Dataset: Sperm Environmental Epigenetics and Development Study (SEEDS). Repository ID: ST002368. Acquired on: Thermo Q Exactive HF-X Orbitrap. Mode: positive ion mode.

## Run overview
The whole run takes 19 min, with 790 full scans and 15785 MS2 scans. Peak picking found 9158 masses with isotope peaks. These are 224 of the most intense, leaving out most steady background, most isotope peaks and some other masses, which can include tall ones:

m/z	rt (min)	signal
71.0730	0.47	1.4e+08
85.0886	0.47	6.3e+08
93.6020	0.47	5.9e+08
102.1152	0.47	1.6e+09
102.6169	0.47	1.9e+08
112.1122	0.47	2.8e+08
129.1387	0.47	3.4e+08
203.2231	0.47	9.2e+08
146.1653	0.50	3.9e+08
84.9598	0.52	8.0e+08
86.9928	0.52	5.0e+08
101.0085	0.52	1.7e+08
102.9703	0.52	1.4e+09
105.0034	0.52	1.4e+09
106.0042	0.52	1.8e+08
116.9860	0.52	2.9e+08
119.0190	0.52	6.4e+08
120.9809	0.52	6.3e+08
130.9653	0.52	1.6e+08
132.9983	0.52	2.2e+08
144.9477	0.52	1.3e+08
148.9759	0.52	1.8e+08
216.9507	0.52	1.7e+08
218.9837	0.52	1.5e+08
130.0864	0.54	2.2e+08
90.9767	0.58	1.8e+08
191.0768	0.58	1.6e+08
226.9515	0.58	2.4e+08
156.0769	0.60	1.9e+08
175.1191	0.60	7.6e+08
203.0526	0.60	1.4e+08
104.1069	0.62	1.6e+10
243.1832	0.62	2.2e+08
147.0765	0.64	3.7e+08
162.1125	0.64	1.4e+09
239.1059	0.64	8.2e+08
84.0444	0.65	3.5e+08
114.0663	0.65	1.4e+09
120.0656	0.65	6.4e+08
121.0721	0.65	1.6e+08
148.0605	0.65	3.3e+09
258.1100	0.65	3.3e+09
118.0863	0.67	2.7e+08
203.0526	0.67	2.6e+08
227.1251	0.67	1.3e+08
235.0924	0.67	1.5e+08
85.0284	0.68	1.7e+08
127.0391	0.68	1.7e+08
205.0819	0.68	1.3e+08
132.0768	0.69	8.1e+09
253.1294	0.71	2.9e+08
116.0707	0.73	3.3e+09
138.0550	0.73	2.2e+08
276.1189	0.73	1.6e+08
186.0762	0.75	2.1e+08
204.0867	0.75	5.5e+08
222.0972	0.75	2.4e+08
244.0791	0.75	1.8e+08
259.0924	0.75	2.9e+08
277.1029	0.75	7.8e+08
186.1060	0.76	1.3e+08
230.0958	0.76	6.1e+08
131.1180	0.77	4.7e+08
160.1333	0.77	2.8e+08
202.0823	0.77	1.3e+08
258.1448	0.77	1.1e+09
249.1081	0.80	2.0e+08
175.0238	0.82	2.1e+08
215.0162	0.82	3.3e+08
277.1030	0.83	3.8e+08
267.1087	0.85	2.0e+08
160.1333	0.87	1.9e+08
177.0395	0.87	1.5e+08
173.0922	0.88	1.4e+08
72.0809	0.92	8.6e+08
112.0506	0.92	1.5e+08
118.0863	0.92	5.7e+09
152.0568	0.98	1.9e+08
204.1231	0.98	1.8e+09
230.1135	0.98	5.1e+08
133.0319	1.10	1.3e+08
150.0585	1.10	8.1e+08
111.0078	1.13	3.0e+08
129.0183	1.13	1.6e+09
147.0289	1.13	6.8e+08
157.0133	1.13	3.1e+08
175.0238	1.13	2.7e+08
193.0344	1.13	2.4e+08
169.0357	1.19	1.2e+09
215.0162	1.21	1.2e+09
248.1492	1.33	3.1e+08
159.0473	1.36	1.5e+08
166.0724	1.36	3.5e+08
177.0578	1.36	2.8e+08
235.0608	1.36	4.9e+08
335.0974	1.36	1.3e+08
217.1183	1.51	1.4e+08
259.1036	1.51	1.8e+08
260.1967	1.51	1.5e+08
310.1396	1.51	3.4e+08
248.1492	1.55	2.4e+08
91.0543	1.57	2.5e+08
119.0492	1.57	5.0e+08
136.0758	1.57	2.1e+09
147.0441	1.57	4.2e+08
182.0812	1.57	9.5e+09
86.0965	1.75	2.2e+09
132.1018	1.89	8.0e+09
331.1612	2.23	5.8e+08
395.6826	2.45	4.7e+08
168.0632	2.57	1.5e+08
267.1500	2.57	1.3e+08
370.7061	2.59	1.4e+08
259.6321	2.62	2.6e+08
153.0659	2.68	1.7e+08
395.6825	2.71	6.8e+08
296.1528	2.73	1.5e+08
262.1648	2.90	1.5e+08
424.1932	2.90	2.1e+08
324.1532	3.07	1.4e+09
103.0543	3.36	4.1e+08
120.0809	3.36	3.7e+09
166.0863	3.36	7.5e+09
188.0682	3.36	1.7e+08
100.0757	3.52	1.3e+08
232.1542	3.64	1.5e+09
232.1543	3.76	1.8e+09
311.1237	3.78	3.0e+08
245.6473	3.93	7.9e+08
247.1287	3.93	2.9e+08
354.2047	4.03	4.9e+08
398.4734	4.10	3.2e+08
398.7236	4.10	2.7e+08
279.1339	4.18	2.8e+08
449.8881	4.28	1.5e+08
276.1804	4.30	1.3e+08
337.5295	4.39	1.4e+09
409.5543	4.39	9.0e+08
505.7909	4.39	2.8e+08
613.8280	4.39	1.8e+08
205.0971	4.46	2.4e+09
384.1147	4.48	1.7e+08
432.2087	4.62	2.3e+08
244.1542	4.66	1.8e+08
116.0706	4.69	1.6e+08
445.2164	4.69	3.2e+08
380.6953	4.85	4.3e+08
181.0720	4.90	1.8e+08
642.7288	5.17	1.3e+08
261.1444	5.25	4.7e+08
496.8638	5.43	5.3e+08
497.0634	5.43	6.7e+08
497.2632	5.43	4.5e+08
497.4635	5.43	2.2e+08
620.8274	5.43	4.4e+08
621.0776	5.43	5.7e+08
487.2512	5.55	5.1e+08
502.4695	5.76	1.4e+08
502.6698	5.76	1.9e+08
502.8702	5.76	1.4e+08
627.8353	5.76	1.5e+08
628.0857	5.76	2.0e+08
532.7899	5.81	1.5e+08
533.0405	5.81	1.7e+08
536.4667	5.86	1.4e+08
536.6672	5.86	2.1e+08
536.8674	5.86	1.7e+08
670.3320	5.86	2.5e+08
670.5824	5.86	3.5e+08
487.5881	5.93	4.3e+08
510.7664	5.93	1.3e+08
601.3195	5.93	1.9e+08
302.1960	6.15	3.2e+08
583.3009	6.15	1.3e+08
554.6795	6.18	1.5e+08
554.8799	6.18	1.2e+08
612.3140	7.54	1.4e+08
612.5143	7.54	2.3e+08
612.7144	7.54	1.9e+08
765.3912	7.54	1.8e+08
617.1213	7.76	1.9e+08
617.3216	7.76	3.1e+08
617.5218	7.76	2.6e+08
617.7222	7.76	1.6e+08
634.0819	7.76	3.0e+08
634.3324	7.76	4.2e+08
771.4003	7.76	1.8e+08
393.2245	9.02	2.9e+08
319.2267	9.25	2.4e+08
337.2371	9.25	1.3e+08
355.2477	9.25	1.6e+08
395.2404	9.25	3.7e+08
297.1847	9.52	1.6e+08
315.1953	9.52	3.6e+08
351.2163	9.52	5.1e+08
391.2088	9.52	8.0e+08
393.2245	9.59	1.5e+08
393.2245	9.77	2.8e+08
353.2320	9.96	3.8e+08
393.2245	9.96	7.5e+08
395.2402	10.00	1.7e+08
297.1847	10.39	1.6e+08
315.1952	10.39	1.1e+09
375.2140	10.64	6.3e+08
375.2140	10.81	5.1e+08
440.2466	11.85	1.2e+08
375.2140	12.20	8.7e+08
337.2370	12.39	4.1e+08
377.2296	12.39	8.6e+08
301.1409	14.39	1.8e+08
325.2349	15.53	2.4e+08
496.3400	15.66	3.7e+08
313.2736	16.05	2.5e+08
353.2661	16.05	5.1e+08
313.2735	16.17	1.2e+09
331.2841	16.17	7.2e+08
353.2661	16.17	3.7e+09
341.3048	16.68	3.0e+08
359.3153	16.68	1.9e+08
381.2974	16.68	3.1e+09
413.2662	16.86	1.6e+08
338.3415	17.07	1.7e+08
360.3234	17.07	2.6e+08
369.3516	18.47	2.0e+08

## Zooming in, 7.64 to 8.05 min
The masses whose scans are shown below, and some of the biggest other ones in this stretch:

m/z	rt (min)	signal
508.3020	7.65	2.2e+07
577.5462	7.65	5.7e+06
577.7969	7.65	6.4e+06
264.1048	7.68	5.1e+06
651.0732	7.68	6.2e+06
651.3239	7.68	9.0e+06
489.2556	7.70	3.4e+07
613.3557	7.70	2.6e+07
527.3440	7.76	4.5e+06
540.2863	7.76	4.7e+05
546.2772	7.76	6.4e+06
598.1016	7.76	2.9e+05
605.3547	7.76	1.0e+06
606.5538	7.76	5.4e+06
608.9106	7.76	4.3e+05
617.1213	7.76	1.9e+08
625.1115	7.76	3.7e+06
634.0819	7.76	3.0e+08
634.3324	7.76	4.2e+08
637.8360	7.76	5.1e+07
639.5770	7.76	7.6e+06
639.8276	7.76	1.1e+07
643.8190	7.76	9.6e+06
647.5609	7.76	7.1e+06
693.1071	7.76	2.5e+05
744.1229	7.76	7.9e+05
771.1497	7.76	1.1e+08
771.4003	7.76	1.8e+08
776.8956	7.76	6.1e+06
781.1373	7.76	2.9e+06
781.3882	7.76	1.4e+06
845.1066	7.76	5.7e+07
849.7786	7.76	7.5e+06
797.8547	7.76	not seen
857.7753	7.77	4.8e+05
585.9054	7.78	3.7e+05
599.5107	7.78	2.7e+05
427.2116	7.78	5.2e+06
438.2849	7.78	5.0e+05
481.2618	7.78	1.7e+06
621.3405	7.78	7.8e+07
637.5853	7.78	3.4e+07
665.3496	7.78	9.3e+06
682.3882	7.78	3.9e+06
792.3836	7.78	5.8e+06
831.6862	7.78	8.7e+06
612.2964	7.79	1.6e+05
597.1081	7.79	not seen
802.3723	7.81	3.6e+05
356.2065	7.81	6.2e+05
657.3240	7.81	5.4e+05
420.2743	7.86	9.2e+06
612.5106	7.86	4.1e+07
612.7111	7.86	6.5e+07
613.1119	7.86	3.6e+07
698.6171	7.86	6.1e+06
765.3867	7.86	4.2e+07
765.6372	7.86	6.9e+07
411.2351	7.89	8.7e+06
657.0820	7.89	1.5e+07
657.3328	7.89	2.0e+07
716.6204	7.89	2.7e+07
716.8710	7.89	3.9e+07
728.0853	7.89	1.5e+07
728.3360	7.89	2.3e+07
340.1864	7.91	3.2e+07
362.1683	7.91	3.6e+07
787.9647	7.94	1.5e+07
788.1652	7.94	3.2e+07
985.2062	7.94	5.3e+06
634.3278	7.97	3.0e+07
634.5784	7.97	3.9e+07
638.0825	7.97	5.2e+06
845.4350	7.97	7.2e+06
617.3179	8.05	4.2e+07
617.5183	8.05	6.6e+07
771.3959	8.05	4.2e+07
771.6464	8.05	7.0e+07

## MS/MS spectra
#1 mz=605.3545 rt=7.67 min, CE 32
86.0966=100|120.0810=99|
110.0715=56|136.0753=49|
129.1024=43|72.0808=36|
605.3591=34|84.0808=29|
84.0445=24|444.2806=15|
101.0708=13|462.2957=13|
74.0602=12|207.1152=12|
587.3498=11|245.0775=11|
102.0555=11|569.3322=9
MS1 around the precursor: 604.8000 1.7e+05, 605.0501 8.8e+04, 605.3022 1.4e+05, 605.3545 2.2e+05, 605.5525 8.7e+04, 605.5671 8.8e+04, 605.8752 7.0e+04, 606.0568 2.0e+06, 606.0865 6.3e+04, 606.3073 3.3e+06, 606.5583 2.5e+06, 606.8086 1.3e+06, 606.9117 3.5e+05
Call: Tentative composition C31H49N4O8+. The spectrum may be mixed.
Peaks: 72.0808 C4H10N+; 74.0602 C3H8NO+; 84.0445 C4H6NO+; 84.0808 C5H10N+; 86.0966 C5H12N+; 101.0708 C4H9N2O+; 102.0555 C4H8NO2+; 110.0715 C5H8N3+; 120.0810 C8H10N+; 129.1024 C6H13N2O+; 136.0753 C8H10NO+; 245.0775 C9H13N2O6+; 462.2957 C25H40N3O5+ (C6H9NO3 lost); 569.3322 C31H45N4O6+ (2 H2O lost); 605.3591 C31H49N4O8+ precursor

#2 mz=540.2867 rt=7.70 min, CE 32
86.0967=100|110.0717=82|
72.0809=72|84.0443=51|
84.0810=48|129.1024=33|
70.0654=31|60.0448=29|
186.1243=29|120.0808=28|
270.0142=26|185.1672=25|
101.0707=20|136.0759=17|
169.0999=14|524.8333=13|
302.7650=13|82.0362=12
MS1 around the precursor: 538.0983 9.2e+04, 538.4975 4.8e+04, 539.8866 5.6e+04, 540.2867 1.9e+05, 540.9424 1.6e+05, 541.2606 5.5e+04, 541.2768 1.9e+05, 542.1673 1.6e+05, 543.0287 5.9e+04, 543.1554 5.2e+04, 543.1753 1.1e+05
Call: Small ions: 136.0759 C8H10NO+, 129.1024 C6H13N2O+, 120.0808 C8H10N+, 110.0717 C5H8N3+, 101.0707 C4H9N2O+, 86.0967 C5H12N+, 84.0810 C5H10N+, 84.0443 C4H6NO+, 72.0809 C4H10N+, 70.0654 C4H8N+, 60.0448 C2H6NO+. Possible markers: 136.0759 (tyrosine immonium), 120.0808 (phenylalanine immonium), 110.0717 (histidine immonium). The spectrum may be mixed.

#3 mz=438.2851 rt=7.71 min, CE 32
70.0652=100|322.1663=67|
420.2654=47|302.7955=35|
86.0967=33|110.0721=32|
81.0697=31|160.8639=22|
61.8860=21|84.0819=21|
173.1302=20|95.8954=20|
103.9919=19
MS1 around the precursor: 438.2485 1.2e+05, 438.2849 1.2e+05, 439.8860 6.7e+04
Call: Tentative composition C24H40NO6+. The spectrum may be mixed.
Peaks: 70.0652 C4H8N+; 81.0697 C6H9+; 86.0967 C5H12N+; 322.1663 C17H24NO5+ (C7H16O lost)

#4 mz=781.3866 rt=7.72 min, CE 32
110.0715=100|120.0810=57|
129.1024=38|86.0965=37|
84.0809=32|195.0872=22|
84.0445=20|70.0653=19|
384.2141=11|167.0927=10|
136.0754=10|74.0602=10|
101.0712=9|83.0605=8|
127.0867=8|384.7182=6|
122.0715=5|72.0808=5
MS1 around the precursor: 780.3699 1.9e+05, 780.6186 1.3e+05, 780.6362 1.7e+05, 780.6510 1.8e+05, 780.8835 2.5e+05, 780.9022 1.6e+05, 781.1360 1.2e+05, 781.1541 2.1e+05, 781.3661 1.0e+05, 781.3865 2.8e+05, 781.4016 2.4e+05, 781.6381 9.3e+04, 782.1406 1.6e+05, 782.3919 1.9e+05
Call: Small ions: 167.0927 C7H11N4O+, 136.0754 C8H10NO+, 129.1024 C6H13N2O+, 127.0867 C6H11N2O+, 122.0715 C6H8N3+, 120.0810 C8H10N+, 110.0715 C5H8N3+, 101.0712 C4H9N2O+, 86.0965 C5H12N+, 84.0809 C5H10N+, 84.0445 C4H6NO+, 83.0605 C4H7N2+, 74.0602 C3H8NO+, 72.0808 C4H10N+, 70.0653 C4H8N+. Possible markers: 120.0810 (phenylalanine immonium), 110.0715 (histidine immonium), 86.0965 (leucine or isoleucine immonium). The spectrum may be mixed.

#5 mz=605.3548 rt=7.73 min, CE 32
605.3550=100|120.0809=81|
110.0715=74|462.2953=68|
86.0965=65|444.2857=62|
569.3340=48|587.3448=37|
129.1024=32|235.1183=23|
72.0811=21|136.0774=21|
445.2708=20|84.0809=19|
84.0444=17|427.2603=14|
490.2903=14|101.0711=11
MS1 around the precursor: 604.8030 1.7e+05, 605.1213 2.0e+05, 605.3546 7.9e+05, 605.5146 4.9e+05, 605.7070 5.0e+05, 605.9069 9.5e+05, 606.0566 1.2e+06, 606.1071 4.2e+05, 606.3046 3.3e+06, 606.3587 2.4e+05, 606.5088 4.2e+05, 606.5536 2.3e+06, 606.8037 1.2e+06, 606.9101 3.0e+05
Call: Candidate ion formulas, none certain: C31H49N4O8+, score 0.57. Top candidate: [M+H]+ of C31H48N4O8. Assuming C31H49N4O8+: assigned product ions: 587.3448 C31H47N4O7+, 569.3340 C31H45N4O6+, 490.2903 C26H40N3O6+, 462.2953 C25H40N3O5+, 445.2708 C25H37N2O5+, 444.2857 C25H38N3O4+, 427.2603 C25H35N2O4+, 129.1024 C6H13N2O+, 120.0809 C8H10N+, 110.0715 C5H8N3+, 101.0711 C4H9N2O+, 86.0965 C5H12N+, 84.0809 C5H10N+, 84.0444 C4H6NO+, 72.0811 C4H10N+. Neutral losses: H2O to 587.3448, 2 H2O to 569.3340. The spectrum may be mixed.

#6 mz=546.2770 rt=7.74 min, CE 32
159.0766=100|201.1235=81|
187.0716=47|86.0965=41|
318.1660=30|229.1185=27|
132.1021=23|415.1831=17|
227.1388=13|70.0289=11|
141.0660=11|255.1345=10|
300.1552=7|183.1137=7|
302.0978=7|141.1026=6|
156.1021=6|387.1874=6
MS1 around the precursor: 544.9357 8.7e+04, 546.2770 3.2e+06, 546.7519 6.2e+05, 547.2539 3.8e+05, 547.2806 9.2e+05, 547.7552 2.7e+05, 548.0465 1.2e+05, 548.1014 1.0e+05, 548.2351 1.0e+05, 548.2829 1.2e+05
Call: Likely formula C23H39N5O10 ([M+H]+, ion C23H40N5O10+).
Peaks: 70.0289 C3H4NO+; 86.0965 C5H12N+; 132.1021 C6H14NO2+; 141.0660 C6H9N2O2+; 141.1026 C7H13N2O+; 156.1021 C8H14NO2+; 159.0766 C6H11N2O3+; 183.1137 C9H15N2O2+; 187.0716 C7H11N2O4+; 201.1235 C9H17N2O3+; 227.1388 C11H19N2O3+; 229.1185 C10H17N2O4+; 255.1345 C12H19N2O4+; 300.1552 C13H22N3O5+; 302.0978 C11H16N3O7+; 318.1660 C13H24N3O6+; 387.1874 C16H27N4O7+ (C7H13NO3 lost); 415.1831 C17H27N4O8+ (C6H13NO2 lost)

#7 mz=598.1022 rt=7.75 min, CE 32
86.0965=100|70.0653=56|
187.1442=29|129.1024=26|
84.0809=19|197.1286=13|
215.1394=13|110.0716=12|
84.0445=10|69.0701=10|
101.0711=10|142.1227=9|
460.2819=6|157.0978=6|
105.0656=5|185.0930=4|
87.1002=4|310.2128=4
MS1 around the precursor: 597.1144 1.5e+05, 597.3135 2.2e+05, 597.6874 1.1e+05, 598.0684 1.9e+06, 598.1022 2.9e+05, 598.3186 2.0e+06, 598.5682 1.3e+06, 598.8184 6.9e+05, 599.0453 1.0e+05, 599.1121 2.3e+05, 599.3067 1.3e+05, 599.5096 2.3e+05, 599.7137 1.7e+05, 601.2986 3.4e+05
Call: Small ions: 157.0978 C7H13N2O2+, 142.1227 C8H16NO+, 129.1024 C6H13N2O+, 110.0716 C5H8N3+, 101.0711 C4H9N2O+, 86.0965 C5H12N+, 84.0809 C5H10N+, 84.0445 C4H6NO+, 70.0653 C4H8N+, 69.0701 C5H9+. Possible markers: 86.0965 (leucine or isoleucine immonium), 84.0809 (lysine or pipecolate immonium), 70.0653 (proline immonium). The spectrum may be mixed.

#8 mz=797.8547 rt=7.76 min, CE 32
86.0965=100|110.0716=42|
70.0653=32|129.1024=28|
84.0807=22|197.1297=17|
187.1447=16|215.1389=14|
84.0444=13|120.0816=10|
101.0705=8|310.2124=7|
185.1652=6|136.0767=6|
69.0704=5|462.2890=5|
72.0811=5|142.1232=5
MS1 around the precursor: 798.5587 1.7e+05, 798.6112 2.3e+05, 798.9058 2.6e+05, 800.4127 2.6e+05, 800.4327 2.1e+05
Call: Small ions: 129.1024 C6H13N2O+, 110.0716 C5H8N3+, 101.0705 C4H9N2O+, 86.0965 C5H12N+, 84.0807 C5H10N+, 84.0444 C4H6NO+, 70.0653 C4H8N+, 69.0704 C5H9+. Possible markers: 110.0716 (histidine immonium), 86.0965 (leucine or isoleucine immonium), 84.0807 (lysine or pipecolate immonium).

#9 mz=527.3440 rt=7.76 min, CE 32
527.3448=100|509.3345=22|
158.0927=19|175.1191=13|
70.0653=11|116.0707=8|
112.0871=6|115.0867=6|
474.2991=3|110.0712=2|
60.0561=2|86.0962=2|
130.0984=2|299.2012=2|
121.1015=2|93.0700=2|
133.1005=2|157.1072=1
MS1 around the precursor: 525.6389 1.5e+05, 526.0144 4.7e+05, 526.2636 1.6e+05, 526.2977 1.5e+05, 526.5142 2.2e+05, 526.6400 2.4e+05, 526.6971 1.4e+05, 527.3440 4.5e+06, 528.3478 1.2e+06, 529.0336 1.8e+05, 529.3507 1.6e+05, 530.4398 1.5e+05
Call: Likely formula C26H46N4O7 ([M+H]+, ion C26H47N4O7+).
Peaks: 70.0653 C4H8N+; 86.0962 C5H12N+; 93.0700 C7H9+; 110.0712 C5H8N3+; 112.0871 C5H10N3+; 115.0867 C5H11N2O+; 116.0707 C5H10NO2+; 121.1015 C9H13+; 130.0984 C5H12N3O+; 133.1005 C10H13+; 158.0927 C6H12N3O2+; 175.1191 C6H15N4O2+; 509.3345 C26H45N4O6+ (H2O lost); 527.3448 C26H47N4O7+ precursor

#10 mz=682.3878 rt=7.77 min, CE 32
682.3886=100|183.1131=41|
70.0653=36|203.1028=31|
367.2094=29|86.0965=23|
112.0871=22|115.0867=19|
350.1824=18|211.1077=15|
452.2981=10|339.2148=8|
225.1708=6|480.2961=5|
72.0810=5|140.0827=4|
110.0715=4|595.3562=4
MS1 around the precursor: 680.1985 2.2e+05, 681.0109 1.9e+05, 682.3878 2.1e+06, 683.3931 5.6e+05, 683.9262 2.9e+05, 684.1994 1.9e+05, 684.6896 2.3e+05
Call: Likely formula C30H51N9O9 ([M+H]+, ion C30H52N9O9+). Class: Polypeptides.
Peaks: 70.0653 C4H8N+; 72.0810 C4H10N+; 86.0965 C5H12N+; 110.0715 C5H8N3+; 112.0871 C5H10N3+; 115.0867 C5H11N2O+; 140.0827 C6H10N3O+; 183.1131 C9H15N2O2+; 203.1028 C8H15N2O4+; 211.1077 C10H15N2O3+; 225.1708 C11H21N4O+; 339.2148 C15H27N6O3+; 367.2094 C16H27N6O4+; 595.3562 C27H47N8O7+ (C3H5NO2 lost); 682.3886 C30H52N9O9+ precursor
Chance of each structure for C30H51N9O9 [M+H]+: CCC(C)C(NC(=O)C(CCCNC(=N)N)NC(=O)C(NC(=O)C1CCC(=O)N1)C(C)C)C(=O)N1CCCC1C(=O)NC(CO)C(=O)O (in silico) (0.13); other (0.87)

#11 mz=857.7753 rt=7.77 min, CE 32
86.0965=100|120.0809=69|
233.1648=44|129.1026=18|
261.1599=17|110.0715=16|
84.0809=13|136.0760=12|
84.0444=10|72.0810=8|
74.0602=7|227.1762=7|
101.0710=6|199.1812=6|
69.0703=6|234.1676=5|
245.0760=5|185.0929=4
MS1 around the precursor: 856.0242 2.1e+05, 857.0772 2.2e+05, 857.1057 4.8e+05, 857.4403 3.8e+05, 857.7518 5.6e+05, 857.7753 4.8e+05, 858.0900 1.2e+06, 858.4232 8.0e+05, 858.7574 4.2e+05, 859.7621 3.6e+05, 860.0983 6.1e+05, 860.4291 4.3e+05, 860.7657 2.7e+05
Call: Small ions: 136.0760 C8H10NO+, 129.1026 C6H13N2O+, 120.0809 C8H10N+, 110.0715 C5H8N3+, 101.0710 C4H9N2O+, 86.0965 C5H12N+, 84.0809 C5H10N+, 84.0444 C4H6NO+, 74.0602 C3H8NO+, 72.0810 C4H10N+, 69.0703 C5H9+. Possible markers: 120.0809 (phenylalanine immonium), 110.0715 (histidine immonium), 86.0965 (leucine or isoleucine immonium). The spectrum may be mixed.

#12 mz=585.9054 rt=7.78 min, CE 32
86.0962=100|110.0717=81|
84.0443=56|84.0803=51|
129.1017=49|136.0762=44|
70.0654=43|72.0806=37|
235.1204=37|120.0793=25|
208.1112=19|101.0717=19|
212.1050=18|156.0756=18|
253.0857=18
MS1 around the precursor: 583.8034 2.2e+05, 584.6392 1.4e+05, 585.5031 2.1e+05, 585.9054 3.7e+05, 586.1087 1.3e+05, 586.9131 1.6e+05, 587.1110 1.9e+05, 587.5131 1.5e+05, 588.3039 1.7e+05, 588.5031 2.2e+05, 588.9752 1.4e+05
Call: Small ions: 136.0762 C8H10NO+, 110.0717 C5H8N3+, 86.0962 C5H12N+, 84.0803 C5H10N+, 84.0443 C4H6NO+, 72.0806 C4H10N+, 70.0654 C4H8N+. Possible markers: 136.0762 (tyrosine immonium), 110.0717 (histidine immonium), 86.0962 (leucine or isoleucine immonium).

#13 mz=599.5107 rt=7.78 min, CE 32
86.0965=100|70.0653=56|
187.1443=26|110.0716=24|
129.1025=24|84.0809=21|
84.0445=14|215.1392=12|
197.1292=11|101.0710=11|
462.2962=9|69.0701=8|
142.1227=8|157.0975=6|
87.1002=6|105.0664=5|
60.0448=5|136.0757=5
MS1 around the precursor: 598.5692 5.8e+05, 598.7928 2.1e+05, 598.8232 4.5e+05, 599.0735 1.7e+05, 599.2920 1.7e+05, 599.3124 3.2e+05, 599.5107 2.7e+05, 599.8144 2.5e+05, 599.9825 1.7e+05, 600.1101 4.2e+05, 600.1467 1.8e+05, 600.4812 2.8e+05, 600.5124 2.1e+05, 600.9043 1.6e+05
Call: Candidate ion formulas, none certain: C33H67N4O5+, score 0.17. Small ions: 157.0975 C7H13N2O2+, 142.1227 C8H16NO+, 129.1025 C6H13N2O+, 110.0716 C5H8N3+, 101.0710 C4H9N2O+, 86.0965 C5H12N+, 84.0809 C5H10N+, 84.0445 C4H6NO+, 70.0653 C4H8N+, 69.0701 C5H9+. Possible markers: 110.0716 (histidine immonium), 86.0965 (leucine or isoleucine immonium), 84.0809 (lysine or pipecolate immonium). The spectrum may be mixed.

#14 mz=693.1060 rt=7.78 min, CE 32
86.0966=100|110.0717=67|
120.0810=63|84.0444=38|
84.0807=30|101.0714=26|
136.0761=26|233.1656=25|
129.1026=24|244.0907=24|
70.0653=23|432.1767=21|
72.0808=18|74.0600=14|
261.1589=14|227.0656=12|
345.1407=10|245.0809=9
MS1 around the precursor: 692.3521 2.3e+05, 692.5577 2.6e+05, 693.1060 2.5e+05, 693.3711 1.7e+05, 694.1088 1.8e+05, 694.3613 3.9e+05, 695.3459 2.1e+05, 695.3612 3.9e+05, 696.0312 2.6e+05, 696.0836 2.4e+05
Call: Small ions: 136.0761 C8H10NO+, 129.1026 C6H13N2O+, 120.0810 C8H10N+, 110.0717 C5H8N3+, 101.0714 C4H9N2O+, 86.0966 C5H12N+, 84.0807 C5H10N+, 84.0444 C4H6NO+, 74.0600 C3H8NO+, 72.0808 C4H10N+, 70.0653 C4H8N+. Possible markers: 136.0761 (tyrosine immonium), 120.0810 (phenylalanine immonium), 110.0717 (histidine immonium). The spectrum may be mixed.

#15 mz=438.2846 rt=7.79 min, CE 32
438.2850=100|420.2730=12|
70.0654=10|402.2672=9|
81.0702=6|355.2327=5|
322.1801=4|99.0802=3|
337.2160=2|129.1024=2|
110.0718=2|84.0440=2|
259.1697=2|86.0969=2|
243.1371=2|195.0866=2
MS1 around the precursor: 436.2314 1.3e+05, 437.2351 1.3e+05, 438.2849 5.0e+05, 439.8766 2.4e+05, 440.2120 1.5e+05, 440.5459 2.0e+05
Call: Tentative composition C24H40NO6+. This scan alone may not settle the call.
Peaks: 70.0654 C4H8N+; 81.0702 C6H9+; 84.0440 C4H6NO+; 86.0969 C5H12N+; 99.0802 C6H11O+; 195.0866 C7H15O6+; 259.1697 C17H23O2+ (C7H17NO4 lost); 322.1801 C21H24NO2+; 337.2160 C23H29O2+; 438.2850 C24H40NO6+ precursor

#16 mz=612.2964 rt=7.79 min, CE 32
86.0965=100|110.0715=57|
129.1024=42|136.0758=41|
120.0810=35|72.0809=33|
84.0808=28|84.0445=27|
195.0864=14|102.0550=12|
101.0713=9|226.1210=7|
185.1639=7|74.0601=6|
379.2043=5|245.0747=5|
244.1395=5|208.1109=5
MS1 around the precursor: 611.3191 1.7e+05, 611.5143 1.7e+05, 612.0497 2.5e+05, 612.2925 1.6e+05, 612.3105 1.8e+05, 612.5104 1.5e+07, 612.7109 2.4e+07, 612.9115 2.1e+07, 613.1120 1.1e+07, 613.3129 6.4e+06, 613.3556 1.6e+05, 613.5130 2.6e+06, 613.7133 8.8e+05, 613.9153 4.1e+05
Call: Small ions: 136.0758 C8H10NO+, 129.1024 C6H13N2O+, 120.0810 C8H10N+, 110.0715 C5H8N3+, 102.0550 C4H8NO2+, 101.0713 C4H9N2O+, 86.0965 C5H12N+, 84.0808 C5H10N+, 84.0445 C4H6NO+, 74.0601 C3H8NO+, 72.0809 C4H10N+. Possible markers: 136.0758 (tyrosine immonium), 120.0810 (phenylalanine immonium), 110.0715 (histidine immonium). The spectrum may be mixed.

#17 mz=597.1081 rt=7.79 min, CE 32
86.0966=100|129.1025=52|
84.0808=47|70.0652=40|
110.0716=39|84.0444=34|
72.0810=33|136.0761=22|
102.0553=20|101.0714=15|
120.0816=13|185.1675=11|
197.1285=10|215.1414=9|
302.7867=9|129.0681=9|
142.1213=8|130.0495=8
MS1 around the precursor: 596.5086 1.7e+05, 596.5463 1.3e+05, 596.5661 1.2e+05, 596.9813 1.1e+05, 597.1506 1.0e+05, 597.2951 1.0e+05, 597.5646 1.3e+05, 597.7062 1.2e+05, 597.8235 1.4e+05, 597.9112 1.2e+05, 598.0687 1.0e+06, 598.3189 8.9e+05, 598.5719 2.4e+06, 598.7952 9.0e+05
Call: Small ions: 136.0761 C8H10NO+, 130.0495 C5H8NO3+, 129.1025 C6H13N2O+, 110.0716 C5H8N3+, 102.0553 C4H8NO2+, 101.0714 C4H9N2O+, 86.0966 C5H12N+, 84.0808 C5H10N+, 84.0444 C4H6NO+, 72.0810 C4H10N+, 70.0652 C4H8N+. Possible markers: 136.0761 (tyrosine immonium), 110.0716 (histidine immonium), 86.0966 (leucine or isoleucine immonium).

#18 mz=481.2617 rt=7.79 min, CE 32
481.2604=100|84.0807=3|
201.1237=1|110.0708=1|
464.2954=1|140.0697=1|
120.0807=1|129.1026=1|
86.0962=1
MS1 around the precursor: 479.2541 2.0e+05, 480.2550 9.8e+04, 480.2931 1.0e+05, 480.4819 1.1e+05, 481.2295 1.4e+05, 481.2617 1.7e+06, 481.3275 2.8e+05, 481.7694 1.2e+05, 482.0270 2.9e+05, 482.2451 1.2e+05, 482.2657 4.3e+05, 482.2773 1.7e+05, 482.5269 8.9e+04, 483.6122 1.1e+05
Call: Small ions: 129.1026 C6H13N2O+, 120.0807 C8H10N+, 110.0708 C5H8N3+, 86.0962 C5H12N+, 84.0807 C5H10N+. Possible markers: 120.0807 (phenylalanine immonium), 110.0708 (histidine immonium), 86.0962 (leucine or isoleucine immonium).

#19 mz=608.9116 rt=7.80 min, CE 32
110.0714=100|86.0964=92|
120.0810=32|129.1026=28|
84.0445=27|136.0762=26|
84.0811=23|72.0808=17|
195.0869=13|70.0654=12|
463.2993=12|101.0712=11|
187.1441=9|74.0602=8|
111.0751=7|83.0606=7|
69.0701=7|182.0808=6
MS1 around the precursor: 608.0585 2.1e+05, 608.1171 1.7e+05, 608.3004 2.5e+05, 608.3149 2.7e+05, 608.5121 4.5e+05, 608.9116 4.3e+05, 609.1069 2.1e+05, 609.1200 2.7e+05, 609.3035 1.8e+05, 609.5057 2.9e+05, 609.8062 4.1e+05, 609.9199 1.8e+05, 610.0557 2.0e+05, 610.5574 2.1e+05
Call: Small ions: 136.0762 C8H10NO+, 129.1026 C6H13N2O+, 120.0810 C8H10N+, 110.0714 C5H8N3+, 101.0712 C4H9N2O+, 86.0964 C5H12N+, 84.0811 C5H10N+, 84.0445 C4H6NO+, 83.0606 C4H7N2+, 74.0602 C3H8NO+, 72.0808 C4H10N+, 70.0654 C4H8N+, 69.0701 C5H9+. Possible markers: 136.0762 (tyrosine immonium), 120.0810 (phenylalanine immonium), 110.0714 (histidine immonium). The spectrum may be mixed.

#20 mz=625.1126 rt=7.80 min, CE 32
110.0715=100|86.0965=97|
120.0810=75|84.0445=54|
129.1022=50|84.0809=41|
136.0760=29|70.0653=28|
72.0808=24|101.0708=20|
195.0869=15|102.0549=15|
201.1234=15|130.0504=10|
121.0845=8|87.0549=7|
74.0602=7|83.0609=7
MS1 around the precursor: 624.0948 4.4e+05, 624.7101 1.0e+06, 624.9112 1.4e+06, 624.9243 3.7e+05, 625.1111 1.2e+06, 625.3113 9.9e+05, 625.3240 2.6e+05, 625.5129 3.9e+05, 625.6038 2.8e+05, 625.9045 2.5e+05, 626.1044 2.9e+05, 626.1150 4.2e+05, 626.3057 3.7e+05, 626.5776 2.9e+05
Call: Small ions: 136.0760 C8H10NO+, 130.0504 C5H8NO3+, 129.1022 C6H13N2O+, 120.0810 C8H10N+, 110.0715 C5H8N3+, 102.0549 C4H8NO2+, 101.0708 C4H9N2O+, 87.0549 C3H7N2O+, 86.0965 C5H12N+, 84.0809 C5H10N+, 84.0445 C4H6NO+, 83.0609 C4H7N2+, 74.0602 C3H8NO+, 72.0808 C4H10N+, 70.0653 C4H8N+. Possible markers: 136.0760 (tyrosine immonium), 120.0810 (phenylalanine immonium), 110.0715 (histidine immonium). The spectrum may be mixed.

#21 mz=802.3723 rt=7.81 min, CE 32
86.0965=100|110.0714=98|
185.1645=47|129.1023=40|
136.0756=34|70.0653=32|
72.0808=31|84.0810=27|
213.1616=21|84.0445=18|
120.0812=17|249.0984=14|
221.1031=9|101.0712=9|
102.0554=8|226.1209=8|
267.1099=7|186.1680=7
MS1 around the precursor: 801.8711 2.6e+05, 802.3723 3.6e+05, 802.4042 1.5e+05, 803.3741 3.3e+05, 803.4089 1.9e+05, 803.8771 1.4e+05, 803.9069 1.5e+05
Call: Small ions: 136.0756 C8H10NO+, 129.1023 C6H13N2O+, 120.0812 C8H10N+, 110.0714 C5H8N3+, 102.0554 C4H8NO2+, 101.0712 C4H9N2O+, 86.0965 C5H12N+, 84.0810 C5H10N+, 84.0445 C4H6NO+, 72.0808 C4H10N+, 70.0653 C4H8N+. Possible markers: 136.0756 (tyrosine immonium), 120.0812 (phenylalanine immonium), 110.0714 (histidine immonium). The spectrum may be mixed.

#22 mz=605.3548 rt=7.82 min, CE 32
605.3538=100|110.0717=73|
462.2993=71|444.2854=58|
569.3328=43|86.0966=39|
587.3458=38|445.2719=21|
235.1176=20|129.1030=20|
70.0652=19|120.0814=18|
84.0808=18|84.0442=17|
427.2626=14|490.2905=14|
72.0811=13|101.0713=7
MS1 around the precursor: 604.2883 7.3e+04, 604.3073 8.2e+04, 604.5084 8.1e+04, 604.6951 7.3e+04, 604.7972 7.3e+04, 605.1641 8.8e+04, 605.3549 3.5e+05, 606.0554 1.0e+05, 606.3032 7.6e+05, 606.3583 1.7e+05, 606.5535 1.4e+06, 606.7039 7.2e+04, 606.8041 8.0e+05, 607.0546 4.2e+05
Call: Candidate ion formulas, none certain: C31H49N4O8+, score 0.46. Neutral losses: H2O to 587.3458, 2 H2O to 569.3328. Small ions: 120.0814 C8H10N+, 110.0717 C5H8N3+, 101.0713 C4H9N2O+, 86.0966 C5H12N+, 84.0808 C5H10N+, 84.0442 C4H6NO+, 72.0811 C4H10N+, 70.0652 C4H8N+. Possible markers: 120.0814 (phenylalanine immonium), 110.0717 (histidine immonium), 86.0966 (leucine or isoleucine immonium). The spectrum may be mixed.

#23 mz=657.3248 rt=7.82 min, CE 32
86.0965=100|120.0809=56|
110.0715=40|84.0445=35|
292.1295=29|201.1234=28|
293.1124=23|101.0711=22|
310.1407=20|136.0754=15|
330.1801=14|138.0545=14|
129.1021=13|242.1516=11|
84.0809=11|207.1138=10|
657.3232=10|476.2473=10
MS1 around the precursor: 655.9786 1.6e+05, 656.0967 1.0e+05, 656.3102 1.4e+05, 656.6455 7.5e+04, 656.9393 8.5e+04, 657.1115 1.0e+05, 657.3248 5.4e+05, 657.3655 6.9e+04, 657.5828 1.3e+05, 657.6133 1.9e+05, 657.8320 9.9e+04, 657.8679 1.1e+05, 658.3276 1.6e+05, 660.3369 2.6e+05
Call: Likely formula C32H44N6O9 ([M+H]+, ion C32H45N6O9+). Class: Carboxylic acids and derivatives.
Peaks: 84.0445 C4H6NO+; 84.0809 C5H10N+; 86.0965 C5H12N+; 101.0711 C4H9N2O+; 110.0715 C5H8N3+; 120.0809 C8H10N+; 129.1021 C6H13N2O+; 136.0754 C8H10NO+; 138.0545 C7H8NO2+; 201.1234 C9H17N2O3+; 207.1138 C11H15N2O2+; 292.1295 C14H18N3O4+; 310.1407 C14H20N3O5+; 330.1801 C16H22N6O2+•; 657.3232 C32H45N6O9+ precursor
Chance of each structure for C32H44N6O9 [M+H]+: CCC(C)C(NC(=O)C(CO)NC(=O)C(N)Cc1ccccc1)C(=O)NC(CCC(N)=O)C(=O)NC(Cc1ccc(O)cc1)C(=O)O (in silico) (0.18); other (0.82)

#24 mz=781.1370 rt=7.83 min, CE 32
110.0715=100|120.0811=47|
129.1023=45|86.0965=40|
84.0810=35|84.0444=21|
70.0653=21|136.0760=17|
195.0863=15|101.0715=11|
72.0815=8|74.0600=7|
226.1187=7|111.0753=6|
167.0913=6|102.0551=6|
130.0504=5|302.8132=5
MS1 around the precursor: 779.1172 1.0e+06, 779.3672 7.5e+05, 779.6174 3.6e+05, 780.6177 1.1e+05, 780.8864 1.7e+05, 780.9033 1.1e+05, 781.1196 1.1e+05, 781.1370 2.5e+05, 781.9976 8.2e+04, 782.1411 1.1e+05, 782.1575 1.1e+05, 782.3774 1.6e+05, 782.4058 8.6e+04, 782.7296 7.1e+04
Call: Small ions: 136.0760 C8H10NO+, 129.1023 C6H13N2O+, 120.0811 C8H10N+, 110.0715 C5H8N3+, 102.0551 C4H8NO2+, 101.0715 C4H9N2O+, 86.0965 C5H12N+, 84.0810 C5H10N+, 84.0444 C4H6NO+, 74.0600 C3H8NO+, 70.0653 C4H8N+. Possible markers: 136.0760 (tyrosine immonium), 120.0811 (phenylalanine immonium), 110.0715 (histidine immonium). The spectrum may be mixed.

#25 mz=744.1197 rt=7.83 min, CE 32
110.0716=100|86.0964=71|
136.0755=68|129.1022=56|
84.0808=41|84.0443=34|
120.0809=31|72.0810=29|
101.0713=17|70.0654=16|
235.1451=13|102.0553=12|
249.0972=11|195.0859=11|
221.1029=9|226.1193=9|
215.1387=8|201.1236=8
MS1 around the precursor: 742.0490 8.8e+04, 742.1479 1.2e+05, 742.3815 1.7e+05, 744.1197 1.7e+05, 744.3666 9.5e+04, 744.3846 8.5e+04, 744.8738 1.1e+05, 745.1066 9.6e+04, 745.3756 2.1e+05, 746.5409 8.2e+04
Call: Small ions: 136.0755 C8H10NO+, 129.1022 C6H13N2O+, 120.0809 C8H10N+, 110.0716 C5H8N3+, 102.0553 C4H8NO2+, 101.0713 C4H9N2O+, 86.0964 C5H12N+, 84.0808 C5H10N+, 84.0443 C4H6NO+, 72.0810 C4H10N+, 70.0654 C4H8N+. Possible markers: 136.0755 (tyrosine immonium), 120.0809 (phenylalanine immonium), 110.0716 (histidine immonium). The spectrum may be mixed.

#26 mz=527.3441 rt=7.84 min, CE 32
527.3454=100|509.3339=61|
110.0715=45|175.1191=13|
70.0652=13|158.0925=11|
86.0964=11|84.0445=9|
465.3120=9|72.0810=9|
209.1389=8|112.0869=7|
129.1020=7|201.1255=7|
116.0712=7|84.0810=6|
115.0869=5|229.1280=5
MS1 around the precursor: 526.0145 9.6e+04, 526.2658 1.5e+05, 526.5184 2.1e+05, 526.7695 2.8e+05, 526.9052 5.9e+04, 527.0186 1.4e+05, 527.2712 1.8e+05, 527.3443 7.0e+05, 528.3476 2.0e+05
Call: Tentative composition C26H47N4O7+.
Peaks: 70.0652 C4H8N+; 72.0810 C4H10N+; 84.0445 C4H6NO+; 84.0810 C5H10N+; 86.0964 C5H12N+; 110.0715 C5H8N3+; 112.0869 C5H10N3+; 115.0869 C5H11N2O+; 116.0712 C5H10NO2+; 129.1020 C6H13N2O+; 158.0925 C6H12N3O2+; 175.1191 C6H15N4O2+; 201.1255 C12H15N3+•; 509.3339 C26H45N4O6+ (H2O lost); 527.3454 C26H47N4O7+ precursor

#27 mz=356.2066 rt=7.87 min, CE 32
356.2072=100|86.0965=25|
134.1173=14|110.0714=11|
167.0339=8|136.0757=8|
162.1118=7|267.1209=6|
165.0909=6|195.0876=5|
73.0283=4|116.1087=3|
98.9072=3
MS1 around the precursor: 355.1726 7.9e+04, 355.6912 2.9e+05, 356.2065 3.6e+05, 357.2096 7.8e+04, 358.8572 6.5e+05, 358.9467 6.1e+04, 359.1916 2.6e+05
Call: Small ions: 136.0757 C8H10NO+, 134.1173 C6H16NO2+, 110.0714 C5H8N3+, 86.0965 C5H12N+, 73.0283 C3H5O2+. Possible markers: 136.0757 (tyrosine immonium), 110.0714 (histidine immonium), 86.0965 (leucine or isoleucine immonium).

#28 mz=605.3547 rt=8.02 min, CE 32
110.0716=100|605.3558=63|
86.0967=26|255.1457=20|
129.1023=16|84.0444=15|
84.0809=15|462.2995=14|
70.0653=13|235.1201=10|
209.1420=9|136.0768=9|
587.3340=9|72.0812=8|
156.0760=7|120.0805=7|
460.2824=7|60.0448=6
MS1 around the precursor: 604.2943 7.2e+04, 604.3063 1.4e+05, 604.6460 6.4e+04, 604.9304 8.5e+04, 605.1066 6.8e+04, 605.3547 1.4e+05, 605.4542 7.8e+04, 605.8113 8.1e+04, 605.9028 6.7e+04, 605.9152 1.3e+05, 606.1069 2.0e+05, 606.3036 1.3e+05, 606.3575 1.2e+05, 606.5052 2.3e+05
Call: Small ions: 129.1023 C6H13N2O+, 120.0805 C8H10N+, 110.0716 C5H8N3+, 86.0967 C5H12N+, 84.0809 C5H10N+, 84.0444 C4H6NO+, 72.0812 C4H10N+, 70.0653 C4H8N+, 60.0448 C2H6NO+. Possible markers: 110.0716 (histidine immonium), 86.0967 (leucine or isoleucine immonium), 84.0444 (glutamate or glutamine fragment). The spectrum may be mixed.

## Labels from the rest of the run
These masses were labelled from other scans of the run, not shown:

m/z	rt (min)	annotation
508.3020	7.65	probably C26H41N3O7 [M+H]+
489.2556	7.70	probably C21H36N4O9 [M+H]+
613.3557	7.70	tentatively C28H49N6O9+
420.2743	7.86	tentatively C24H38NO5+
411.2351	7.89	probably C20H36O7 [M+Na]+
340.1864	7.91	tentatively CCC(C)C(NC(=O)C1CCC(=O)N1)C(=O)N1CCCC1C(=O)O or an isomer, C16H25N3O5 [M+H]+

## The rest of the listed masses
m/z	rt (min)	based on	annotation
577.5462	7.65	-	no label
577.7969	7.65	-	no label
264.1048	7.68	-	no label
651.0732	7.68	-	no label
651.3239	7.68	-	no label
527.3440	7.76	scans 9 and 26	probably C26H46N4O7 [M+H]+
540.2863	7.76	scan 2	no label
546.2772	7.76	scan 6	probably C23H39N5O10 [M+H]+
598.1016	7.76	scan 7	no label
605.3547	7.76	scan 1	tentatively C31H49N4O8+ (the spectrum may be mixed)
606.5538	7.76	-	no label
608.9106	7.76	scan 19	no label
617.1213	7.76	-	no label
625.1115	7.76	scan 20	no label
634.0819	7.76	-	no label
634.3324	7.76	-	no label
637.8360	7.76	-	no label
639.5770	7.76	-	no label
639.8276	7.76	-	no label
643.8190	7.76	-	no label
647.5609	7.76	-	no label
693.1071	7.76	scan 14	no label
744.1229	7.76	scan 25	no label
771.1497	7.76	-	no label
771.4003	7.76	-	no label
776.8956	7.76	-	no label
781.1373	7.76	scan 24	no label
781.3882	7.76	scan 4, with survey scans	probably an isotope peak of 780.8864
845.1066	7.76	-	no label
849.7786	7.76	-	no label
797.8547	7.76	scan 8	no label
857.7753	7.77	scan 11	no label
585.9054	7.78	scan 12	no label
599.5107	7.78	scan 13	no label
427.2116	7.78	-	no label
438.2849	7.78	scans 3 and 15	tentatively C24H40NO6+ (the spectrum may be mixed)
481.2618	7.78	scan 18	no label
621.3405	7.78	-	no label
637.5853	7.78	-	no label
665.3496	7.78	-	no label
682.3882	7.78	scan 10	probably C30H51N9O9 [M+H]+
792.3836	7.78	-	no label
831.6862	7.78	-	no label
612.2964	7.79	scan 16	no label
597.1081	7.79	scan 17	no label
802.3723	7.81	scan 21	no label
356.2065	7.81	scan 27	no label
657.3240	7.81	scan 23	probably C32H44N6O9 [M+H]+
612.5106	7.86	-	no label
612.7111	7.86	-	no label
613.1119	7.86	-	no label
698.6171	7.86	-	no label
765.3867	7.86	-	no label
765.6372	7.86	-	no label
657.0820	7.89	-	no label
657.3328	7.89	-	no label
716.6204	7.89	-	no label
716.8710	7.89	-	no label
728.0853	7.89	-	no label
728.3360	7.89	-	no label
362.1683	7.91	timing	probably [M+Na]+ of the molecule that gives 340.1864 (tentatively CCC(C)C(NC(=O)C1CCC(=O)N1)C(=O)N1CCCC1C(=O)O or an isomer)
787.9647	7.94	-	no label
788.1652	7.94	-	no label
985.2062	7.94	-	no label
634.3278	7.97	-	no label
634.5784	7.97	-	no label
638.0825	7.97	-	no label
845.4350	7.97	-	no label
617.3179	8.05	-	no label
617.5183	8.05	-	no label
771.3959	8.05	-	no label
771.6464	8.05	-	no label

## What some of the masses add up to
- At 7.91 min, 2 masses probably come from one molecule, tentatively CCC(C)C(NC(=O)C1CCC(=O)N1)C(=O)N1CCCC1C(=O)O or an isomer (C16H25N3O5): 340.1864 [M+H]+ and 362.1683 [M+Na]+.